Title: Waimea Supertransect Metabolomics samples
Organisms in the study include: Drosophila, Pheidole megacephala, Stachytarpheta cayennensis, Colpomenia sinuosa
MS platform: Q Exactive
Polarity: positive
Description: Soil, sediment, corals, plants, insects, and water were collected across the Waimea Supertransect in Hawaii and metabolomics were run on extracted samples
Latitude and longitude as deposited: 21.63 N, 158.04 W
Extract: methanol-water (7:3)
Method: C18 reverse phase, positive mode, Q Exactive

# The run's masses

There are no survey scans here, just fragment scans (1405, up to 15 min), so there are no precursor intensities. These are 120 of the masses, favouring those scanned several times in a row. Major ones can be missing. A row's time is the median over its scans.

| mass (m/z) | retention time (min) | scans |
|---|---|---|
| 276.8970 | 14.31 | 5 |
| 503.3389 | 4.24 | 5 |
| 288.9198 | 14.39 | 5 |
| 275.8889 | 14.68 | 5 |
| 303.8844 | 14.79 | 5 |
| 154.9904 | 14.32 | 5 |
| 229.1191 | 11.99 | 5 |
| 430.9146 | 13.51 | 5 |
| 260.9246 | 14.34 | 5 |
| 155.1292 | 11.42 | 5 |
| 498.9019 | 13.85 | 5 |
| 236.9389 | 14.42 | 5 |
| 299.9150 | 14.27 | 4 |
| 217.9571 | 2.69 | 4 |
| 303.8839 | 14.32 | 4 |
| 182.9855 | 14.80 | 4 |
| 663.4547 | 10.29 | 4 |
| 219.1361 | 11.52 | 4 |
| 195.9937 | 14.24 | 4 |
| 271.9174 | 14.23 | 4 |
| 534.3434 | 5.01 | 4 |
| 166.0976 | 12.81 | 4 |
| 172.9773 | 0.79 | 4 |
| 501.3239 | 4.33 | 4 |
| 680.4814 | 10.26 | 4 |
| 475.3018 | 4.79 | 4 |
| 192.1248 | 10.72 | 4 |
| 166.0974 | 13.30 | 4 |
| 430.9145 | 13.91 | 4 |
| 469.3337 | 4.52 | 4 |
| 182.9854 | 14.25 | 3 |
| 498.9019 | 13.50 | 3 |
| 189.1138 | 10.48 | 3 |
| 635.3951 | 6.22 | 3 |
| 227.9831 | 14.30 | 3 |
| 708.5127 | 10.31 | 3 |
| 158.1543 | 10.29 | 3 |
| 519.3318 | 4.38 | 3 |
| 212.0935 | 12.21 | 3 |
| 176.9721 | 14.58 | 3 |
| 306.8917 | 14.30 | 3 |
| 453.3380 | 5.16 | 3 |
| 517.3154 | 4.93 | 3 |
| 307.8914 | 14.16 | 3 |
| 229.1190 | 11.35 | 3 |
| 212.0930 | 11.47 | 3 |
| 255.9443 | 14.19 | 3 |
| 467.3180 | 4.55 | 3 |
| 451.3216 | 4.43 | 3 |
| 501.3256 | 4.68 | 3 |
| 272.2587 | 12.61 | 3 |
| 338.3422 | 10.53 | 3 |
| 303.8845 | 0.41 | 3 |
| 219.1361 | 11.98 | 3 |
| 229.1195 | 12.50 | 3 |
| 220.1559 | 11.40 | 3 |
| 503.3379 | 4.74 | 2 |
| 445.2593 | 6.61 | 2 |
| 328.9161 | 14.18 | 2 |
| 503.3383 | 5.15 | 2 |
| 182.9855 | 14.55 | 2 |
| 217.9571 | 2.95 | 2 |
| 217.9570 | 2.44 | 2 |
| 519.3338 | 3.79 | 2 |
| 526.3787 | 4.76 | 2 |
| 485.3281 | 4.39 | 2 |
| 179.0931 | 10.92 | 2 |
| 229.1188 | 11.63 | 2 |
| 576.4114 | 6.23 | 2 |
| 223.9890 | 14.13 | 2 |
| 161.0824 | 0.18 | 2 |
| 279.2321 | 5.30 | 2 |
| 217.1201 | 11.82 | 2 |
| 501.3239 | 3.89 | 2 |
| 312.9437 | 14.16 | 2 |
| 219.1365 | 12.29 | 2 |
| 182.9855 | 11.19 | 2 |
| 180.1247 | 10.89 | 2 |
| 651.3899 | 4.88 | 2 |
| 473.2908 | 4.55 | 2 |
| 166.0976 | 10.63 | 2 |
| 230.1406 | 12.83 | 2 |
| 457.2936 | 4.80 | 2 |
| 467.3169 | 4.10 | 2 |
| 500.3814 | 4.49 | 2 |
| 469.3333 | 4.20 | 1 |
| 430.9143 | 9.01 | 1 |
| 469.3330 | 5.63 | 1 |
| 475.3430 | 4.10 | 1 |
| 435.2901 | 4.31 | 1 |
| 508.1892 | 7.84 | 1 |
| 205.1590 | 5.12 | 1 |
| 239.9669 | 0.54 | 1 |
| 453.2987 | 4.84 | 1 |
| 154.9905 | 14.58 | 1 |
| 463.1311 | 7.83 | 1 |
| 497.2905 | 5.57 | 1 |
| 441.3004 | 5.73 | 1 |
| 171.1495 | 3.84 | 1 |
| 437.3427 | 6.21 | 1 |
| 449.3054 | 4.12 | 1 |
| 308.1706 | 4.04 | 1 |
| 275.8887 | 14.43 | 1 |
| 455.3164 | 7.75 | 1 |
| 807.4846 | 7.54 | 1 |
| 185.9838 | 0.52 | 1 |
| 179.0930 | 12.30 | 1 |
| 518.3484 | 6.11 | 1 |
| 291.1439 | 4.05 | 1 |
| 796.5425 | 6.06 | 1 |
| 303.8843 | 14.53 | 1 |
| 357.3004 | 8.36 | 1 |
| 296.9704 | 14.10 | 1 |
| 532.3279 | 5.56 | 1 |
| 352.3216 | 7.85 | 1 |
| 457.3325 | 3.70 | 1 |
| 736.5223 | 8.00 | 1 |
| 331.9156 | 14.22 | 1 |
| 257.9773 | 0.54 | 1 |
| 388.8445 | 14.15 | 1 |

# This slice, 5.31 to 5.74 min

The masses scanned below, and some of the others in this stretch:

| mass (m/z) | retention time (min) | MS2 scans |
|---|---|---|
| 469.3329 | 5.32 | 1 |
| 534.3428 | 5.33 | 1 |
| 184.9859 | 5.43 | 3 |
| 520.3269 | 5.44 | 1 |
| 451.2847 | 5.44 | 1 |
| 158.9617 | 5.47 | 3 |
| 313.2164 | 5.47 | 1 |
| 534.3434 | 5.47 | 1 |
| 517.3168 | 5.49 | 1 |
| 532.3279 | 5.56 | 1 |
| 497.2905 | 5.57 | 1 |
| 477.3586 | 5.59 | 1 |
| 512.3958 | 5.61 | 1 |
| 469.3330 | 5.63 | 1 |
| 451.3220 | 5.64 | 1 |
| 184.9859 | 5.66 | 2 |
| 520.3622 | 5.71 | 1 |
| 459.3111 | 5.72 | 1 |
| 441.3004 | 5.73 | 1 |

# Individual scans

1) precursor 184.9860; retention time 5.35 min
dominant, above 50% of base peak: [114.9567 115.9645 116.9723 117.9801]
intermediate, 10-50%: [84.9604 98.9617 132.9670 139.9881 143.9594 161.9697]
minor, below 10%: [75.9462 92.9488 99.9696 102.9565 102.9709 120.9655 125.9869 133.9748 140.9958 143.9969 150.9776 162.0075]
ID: Likely inorganic or metal-containing ion.

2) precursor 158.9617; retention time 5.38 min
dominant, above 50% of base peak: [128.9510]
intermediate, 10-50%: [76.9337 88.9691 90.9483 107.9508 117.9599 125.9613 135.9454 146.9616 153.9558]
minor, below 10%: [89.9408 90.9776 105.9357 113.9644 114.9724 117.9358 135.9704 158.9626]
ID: Likely salt cluster ion.

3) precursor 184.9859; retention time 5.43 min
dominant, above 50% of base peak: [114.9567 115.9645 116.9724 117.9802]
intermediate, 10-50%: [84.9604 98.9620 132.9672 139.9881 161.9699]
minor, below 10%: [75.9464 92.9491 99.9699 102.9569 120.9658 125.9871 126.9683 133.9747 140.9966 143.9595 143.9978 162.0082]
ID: Likely inorganic or metal-containing ion.

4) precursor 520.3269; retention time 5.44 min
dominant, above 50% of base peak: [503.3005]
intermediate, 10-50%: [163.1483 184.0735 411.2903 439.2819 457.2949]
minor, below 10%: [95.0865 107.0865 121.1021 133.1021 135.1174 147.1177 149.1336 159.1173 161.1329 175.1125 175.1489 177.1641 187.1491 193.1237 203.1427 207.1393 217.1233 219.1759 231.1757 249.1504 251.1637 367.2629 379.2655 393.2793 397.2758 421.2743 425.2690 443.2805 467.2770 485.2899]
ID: Ion formula probably C29H46NO7+.
Assigned peaks: 503.3005: C29H43O7+; 485.2899: C29H41O6+; 457.2949: C28H41O5+; 443.2805: C27H39O5+; 421.2743: C28H37O3+; 411.2903: C27H39O3+; 397.2758: C26H37O3+; 393.2793: C27H37O2+; 379.2655: C26H35O2+; 249.1504: C15H21O3+; 231.1757: C16H23O+; 219.1759: C15H23O+; 207.1393: C13H19O2+; 193.1237: C12H17O2+; 187.1491: C14H19+; 177.1641: C13H21+; 175.1489: C13H19+; 163.1483: C12H19+; 159.1173: C12H15+; 149.1336: C11H17+; 147.1177: C11H15+; 133.1021: C10H13+; 121.1021: C9H13+; 107.0865: C8H11+

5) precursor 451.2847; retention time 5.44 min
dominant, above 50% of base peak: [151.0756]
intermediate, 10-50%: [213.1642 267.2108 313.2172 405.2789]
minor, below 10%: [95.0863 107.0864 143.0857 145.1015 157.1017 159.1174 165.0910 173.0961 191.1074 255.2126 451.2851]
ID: Ion formula C29H39O4+; adduct and structure open.
Assigned peaks: 451.2851: C29H39O4+ precursor; 405.2789: C28H37O2+; 313.2172: C21H29O2+; 267.2108: C20H27+; 213.1642: C16H21+; 191.1074: C12H15O2+; 173.0961: C12H13O+; 165.0910: C10H13O2+; 157.1017: C12H13+; 151.0756: C9H11O2+

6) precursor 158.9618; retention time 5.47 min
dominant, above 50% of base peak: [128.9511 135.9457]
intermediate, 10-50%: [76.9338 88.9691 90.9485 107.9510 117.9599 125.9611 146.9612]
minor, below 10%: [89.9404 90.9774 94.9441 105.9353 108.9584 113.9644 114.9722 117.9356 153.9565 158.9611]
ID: Likely salt cluster ion.

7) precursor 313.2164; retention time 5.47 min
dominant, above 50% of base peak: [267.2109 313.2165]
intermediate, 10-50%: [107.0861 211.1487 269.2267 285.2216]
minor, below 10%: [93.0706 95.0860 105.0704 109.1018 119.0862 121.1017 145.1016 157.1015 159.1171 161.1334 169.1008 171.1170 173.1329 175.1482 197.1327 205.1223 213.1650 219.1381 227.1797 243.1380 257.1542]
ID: Ion formula C21H29O2+; adduct and structure open.
Assigned peaks: 313.2165: C21H29O2+ precursor; 285.2216: C20H29O+; 269.2267: C20H29+; 267.2109: C20H27+; 257.1542: C17H21O2+; 213.1650: C16H21+; 211.1487: C16H19+; 205.1223: C13H17O2+; 197.1327: C15H17+; 175.1482: C13H19+; 173.1329: C13H17+; 161.1334: C12H17+; 159.1171: C12H15+; 157.1015: C12H13+; 121.1017: C9H13+; 119.0862: C9H11+; 109.1018: C8H13+; 107.0861: C8H11+; 105.0704: C8H9+; 95.0860: C7H11+; 93.0706: C7H9+

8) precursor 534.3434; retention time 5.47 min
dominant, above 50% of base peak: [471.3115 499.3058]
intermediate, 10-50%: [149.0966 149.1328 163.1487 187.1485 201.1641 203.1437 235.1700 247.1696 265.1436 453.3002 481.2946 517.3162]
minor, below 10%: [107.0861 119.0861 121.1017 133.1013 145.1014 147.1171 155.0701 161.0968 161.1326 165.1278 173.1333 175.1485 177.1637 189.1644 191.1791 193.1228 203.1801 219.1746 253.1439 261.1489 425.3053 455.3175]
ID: Likely formula C30H44O7 ([M+NH4]+, ion C30H48NO7+).
Assigned peaks: 517.3162: C30H45O7+; 499.3058: C30H43O6+; 471.3115: C29H43O5+; 455.3175: C29H43O4+; 453.3002: C29H41O4+; 425.3053: C28H41O3+; 265.1436: C15H21O4+; 261.1489: C16H21O3+; 253.1439: C14H21O4+; 247.1696: C16H23O2+; 235.1700: C15H23O2+; 219.1746: C15H23O+; 203.1801: C15H23+; 203.1437: C14H19O+; 201.1641: C15H21+; 193.1228: C12H17O2+; 189.1644: C14H21+; 187.1485: C14H19+; 177.1637: C13H21+; 175.1485: C13H19+; 173.1333: C13H17+; 165.1278: C11H17O+; 163.1487: C12H19+; 161.1326: C12H17+; 161.0968: C11H13O+; 155.0701: C8H11O3+; 149.1328: C11H17+; 149.0966: C10H13O+; 147.1171: C11H15+; 145.1014: C11H13+; 133.1013: C10H13+; 121.1017: C9H13+; 119.0861: C9H11+; 107.0861: C8H11+

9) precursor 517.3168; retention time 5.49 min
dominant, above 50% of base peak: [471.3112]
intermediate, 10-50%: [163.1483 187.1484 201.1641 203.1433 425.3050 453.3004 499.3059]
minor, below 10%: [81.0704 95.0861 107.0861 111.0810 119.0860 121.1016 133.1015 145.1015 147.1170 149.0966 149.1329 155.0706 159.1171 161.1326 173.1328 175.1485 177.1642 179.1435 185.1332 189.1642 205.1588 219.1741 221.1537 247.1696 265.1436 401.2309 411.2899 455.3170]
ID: Appears at about the same time as scan 8, and together they fit one molecule, C30H44O7, as [M+NH4]+ there and [M+H]+ here. The ion is then C30H45O7+.
Assigned peaks: 499.3059: C30H43O6+; 471.3112: C29H43O5+; 455.3170: C29H43O4+; 453.3004: C29H41O4+; 425.3050: C28H41O3+; 265.1436: C15H21O4+; 247.1696: C16H23O2+; 221.1537: C14H21O2+; 205.1588: C14H21O+; 203.1433: C14H19O+; 201.1641: C15H21+; 189.1642: C14H21+; 187.1484: C14H19+; 177.1642: C13H21+; 175.1485: C13H19+; 173.1328: C13H17+; 163.1483: C12H19+; 161.1326: C12H17+; 159.1171: C12H15+; 149.1329: C11H17+; 149.0966: C10H13O+; 147.1170: C11H15+; 145.1015: C11H13+; 133.1015: C10H13+; 121.1016: C9H13+; 119.0860: C9H11+; 111.0810: C7H11O+; 107.0861: C8H11+; 95.0861: C7H11+

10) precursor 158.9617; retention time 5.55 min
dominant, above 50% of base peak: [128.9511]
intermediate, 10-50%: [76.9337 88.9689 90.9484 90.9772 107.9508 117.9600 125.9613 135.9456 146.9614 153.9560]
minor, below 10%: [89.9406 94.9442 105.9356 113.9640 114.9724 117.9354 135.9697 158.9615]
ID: Likely salt cluster ion.

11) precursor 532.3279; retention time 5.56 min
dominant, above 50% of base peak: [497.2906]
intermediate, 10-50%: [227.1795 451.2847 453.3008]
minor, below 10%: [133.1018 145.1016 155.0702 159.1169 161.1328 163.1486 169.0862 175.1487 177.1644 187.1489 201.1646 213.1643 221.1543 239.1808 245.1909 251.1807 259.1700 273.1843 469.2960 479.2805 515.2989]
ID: Ion formula probably C30H46NO7+.
Assigned peaks: 497.2906: C30H41O6+; 479.2805: C30H39O5+; 469.2960: C29H41O5+; 453.3008: C29H41O4+; 451.2847: C29H39O4+; 245.1909: C17H25O+; 227.1795: C17H23+; 221.1543: C14H21O2+; 213.1643: C16H21+; 187.1489: C14H19+; 175.1487: C13H19+; 163.1486: C12H19+; 155.0702: C8H11O3+

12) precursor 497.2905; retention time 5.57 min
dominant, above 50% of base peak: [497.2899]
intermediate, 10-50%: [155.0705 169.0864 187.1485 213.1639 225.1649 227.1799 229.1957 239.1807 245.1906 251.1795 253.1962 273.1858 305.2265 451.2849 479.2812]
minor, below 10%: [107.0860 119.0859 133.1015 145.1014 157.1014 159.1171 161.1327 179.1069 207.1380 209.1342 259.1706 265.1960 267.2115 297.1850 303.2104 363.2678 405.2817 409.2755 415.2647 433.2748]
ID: Ion formula C30H41O6+; adduct and structure open.
Assigned peaks: 497.2899: C30H41O6+ precursor; 479.2812: C30H39O5+; 451.2849: C29H39O4+; 433.2748: C29H37O3+; 415.2647: C29H35O2+; 409.2755: C27H37O3+; 405.2817: C28H37O2+; 305.2265: C23H29+; 297.1850: C20H25O2+; 273.1858: C18H25O2+; 267.2115: C20H27+; 265.1960: C20H25+; 259.1706: C17H23O2+; 253.1962: C19H25+; 251.1795: C19H23+; 245.1906: C17H25O+; 239.1807: C18H23+; 229.1957: C17H25+; 227.1799: C17H23+; 225.1649: C17H21+; 213.1639: C16H21+; 209.1342: C16H17+; 207.1380: C13H19O2+; 187.1485: C14H19+; 179.1069: C11H15O2+; 169.0864: C9H13O3+; 161.1327: C12H17+; 159.1171: C12H15+; 157.1014: C12H13+; 155.0705: C8H11O3+; 145.1014: C11H13+; 133.1015: C10H13+; 119.0859: C9H11+; 107.0860: C8H11+

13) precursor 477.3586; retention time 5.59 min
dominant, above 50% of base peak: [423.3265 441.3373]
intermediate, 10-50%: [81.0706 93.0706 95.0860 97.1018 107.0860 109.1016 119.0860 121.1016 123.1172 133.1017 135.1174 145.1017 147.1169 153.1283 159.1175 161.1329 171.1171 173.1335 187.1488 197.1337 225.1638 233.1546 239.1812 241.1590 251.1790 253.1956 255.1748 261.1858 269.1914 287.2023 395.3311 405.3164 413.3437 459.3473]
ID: Likely formula C29H48O5 ([M+H]+, ion C29H49O5+).
Assigned peaks: 459.3473: C29H47O4+; 441.3373: C29H45O3+; 423.3265: C29H43O2+; 413.3437: C28H45O2+; 405.3164: C29H41O+; 395.3311: C28H43O+; 287.2023: C19H27O2+; 261.1858: C17H25O2+; 255.1748: C18H23O+; 253.1956: C19H25+; 241.1590: C17H21O+; 239.1812: C18H23+; 233.1546: C15H21O2+; 225.1638: C17H21+; 197.1337: C15H17+; 187.1488: C14H19+; 173.1335: C13H17+; 171.1171: C13H15+; 161.1329: C12H17+; 159.1175: C12H15+; 153.1283: C10H17O+; 147.1169: C11H15+; 145.1017: C11H13+; 135.1174: C10H15+; 133.1017: C10H13+; 123.1172: C9H15+; 121.1016: C9H13+; 119.0860: C9H11+; 109.1016: C8H13+; 107.0860: C8H11+; 97.1018: C7H13+; 95.0860: C7H11+; 93.0706: C7H9+; 81.0706: C6H9+

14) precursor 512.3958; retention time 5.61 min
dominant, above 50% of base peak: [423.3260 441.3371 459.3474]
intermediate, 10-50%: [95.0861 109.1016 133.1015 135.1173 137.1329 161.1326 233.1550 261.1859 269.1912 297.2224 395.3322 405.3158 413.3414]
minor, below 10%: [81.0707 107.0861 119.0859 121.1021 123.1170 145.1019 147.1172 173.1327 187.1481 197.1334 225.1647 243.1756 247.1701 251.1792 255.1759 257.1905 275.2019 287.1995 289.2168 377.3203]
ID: Ion formula C29H54NO6+; adduct and structure open.
Assigned peaks: 459.3474: C29H47O4+; 441.3371: C29H45O3+; 423.3260: C29H43O2+; 413.3414: C28H45O2+; 395.3322: C28H43O+; 377.3203: C28H41+; 275.2019: C18H27O2+; 269.1912: C19H25O+; 261.1859: C17H25O2+; 257.1905: C18H25O+; 255.1759: C18H23O+; 247.1701: C16H23O2+; 243.1756: C17H23O+; 233.1550: C15H21O2+; 225.1647: C17H21+; 197.1334: C15H17+; 187.1481: C14H19+; 173.1327: C13H17+; 161.1326: C12H17+; 147.1172: C11H15+; 145.1019: C11H13+; 137.1329: C10H17+; 135.1173: C10H15+; 133.1015: C10H13+; 123.1170: C9H15+; 121.1021: C9H13+; 119.0859: C9H11+; 109.1016: C8H13+; 107.0861: C8H11+; 95.0861: C7H11+; 81.0707: C6H9+

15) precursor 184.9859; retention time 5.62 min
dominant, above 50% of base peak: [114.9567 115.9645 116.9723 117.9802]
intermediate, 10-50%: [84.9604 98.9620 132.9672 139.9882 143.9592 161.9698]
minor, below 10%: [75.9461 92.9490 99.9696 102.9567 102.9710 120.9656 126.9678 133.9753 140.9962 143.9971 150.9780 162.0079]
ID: Likely inorganic or metal-containing ion.

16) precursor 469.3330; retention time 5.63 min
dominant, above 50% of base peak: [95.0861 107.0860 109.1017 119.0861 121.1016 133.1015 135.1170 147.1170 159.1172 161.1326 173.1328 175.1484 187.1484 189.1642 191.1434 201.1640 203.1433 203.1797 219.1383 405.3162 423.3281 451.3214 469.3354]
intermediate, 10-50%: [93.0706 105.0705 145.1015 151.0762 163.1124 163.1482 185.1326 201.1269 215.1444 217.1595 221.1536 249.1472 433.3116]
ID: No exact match. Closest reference: Asiatic Acid, CC1CCC2(C(=O)O)CCC3(C)C(=CCC4C5(C)CC(O)C(O)C(C)(CO)C5CCC43C)C2C1C ([M+H-H2O]+ 471.3469), shifted by -2.0157 (-H2). Ion formula C30H45O4+. The scaffold is a hypothesis.
Assigned peaks: 469.3354: C30H45O4+ precursor; 451.3214: C30H43O3+; 433.3116: C30H41O2+; 423.3281: C29H43O2+; 405.3162: C29H41O+; 217.1595: C15H21O+; 203.1797: C15H23+; 203.1433: C14H19O+; 201.1640: C15H21+; 191.1434: C13H19O+; 189.1642: C14H21+; 187.1484: C14H19+; 185.1326: C14H17+; 175.1484: C13H19+; 173.1328: C13H17+; 163.1482: C12H19+; 161.1326: C12H17+; 159.1172: C12H15+; 147.1170: C11H15+; 145.1015: C11H13+; 135.1170: C10H15+; 133.1015: C10H13+; 121.1016: C9H13+; 119.0861: C9H11+; 109.1017: C8H13+; 107.0860: C8H11+; 105.0705: C8H9+; 95.0861: C7H11+; 93.0706: C7H9+

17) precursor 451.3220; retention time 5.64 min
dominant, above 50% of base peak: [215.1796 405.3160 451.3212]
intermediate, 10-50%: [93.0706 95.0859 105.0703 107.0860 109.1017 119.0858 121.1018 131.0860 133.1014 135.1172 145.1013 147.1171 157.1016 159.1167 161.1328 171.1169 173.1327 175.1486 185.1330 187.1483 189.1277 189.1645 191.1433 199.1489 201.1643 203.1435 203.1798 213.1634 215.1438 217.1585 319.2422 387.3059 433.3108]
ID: Ion formula C30H43O3+; adduct and structure open.
Assigned peaks: 451.3212: C30H43O3+ precursor; 433.3108: C30H41O2+; 405.3160: C29H41O+; 387.3059: C29H39+; 319.2422: C24H31+; 217.1585: C15H21O+; 215.1796: C16H23+; 215.1438: C15H19O+; 203.1798: C15H23+; 203.1435: C14H19O+; 201.1643: C15H21+; 199.1489: C15H19+; 191.1433: C13H19O+; 189.1645: C14H21+; 189.1277: C13H17O+; 187.1483: C14H19+; 185.1330: C14H17+; 175.1486: C13H19+; 173.1327: C13H17+; 171.1169: C13H15+; 161.1328: C12H17+; 159.1167: C12H15+; 157.1016: C12H13+; 147.1171: C11H15+; 145.1013: C11H13+; 135.1172: C10H15+; 133.1014: C10H13+; 131.0860: C10H11+; 121.1018: C9H13+; 119.0858: C9H11+; 109.1017: C8H13+; 107.0860: C8H11+; 105.0703: C8H9+; 95.0859: C7H11+; 93.0706: C7H9+

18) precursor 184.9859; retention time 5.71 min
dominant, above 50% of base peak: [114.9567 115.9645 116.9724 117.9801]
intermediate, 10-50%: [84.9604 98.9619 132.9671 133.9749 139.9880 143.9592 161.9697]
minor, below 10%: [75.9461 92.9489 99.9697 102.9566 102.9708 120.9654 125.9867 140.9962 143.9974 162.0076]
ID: Likely inorganic or metal-containing ion.

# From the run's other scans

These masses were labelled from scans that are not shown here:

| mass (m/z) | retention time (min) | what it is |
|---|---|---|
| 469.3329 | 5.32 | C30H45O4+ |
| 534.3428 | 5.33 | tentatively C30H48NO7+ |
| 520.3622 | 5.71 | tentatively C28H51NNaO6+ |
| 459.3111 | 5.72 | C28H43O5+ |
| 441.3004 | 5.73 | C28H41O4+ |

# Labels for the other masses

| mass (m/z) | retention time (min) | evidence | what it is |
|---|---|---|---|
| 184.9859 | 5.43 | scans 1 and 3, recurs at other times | probably an inorganic or metal-containing ion (perhaps background, or a peak's tail) |
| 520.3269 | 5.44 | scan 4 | tentatively C29H46NO7+ |
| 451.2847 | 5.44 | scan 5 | C29H39O4+ |
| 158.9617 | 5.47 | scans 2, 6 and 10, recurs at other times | probably a salt cluster ion (perhaps background, or a peak's tail) |
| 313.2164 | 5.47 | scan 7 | C21H29O2+ |
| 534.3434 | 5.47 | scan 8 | probably C30H44O7 [M+NH4]+ |
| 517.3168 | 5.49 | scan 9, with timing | probably [M+H]+ of the molecule that gives 534.3434 (C30H44O7) |
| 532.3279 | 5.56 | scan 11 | tentatively C30H46NO7+ |
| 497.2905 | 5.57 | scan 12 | C30H41O6+ |
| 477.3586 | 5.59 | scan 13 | probably C29H48O5 [M+H]+ |
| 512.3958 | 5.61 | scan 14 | C29H54NO6+ |
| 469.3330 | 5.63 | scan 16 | C30H45O4+ |
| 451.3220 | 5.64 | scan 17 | C30H43O3+ |
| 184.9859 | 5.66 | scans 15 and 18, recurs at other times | probably an inorganic or metal-containing ion (perhaps background, or a peak's tail) |

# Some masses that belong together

- At 5.47 min, 2 masses probably come from one molecule, C30H44O7: 534.3434 [M+NH4]+ and 517.3168 [M+H]+.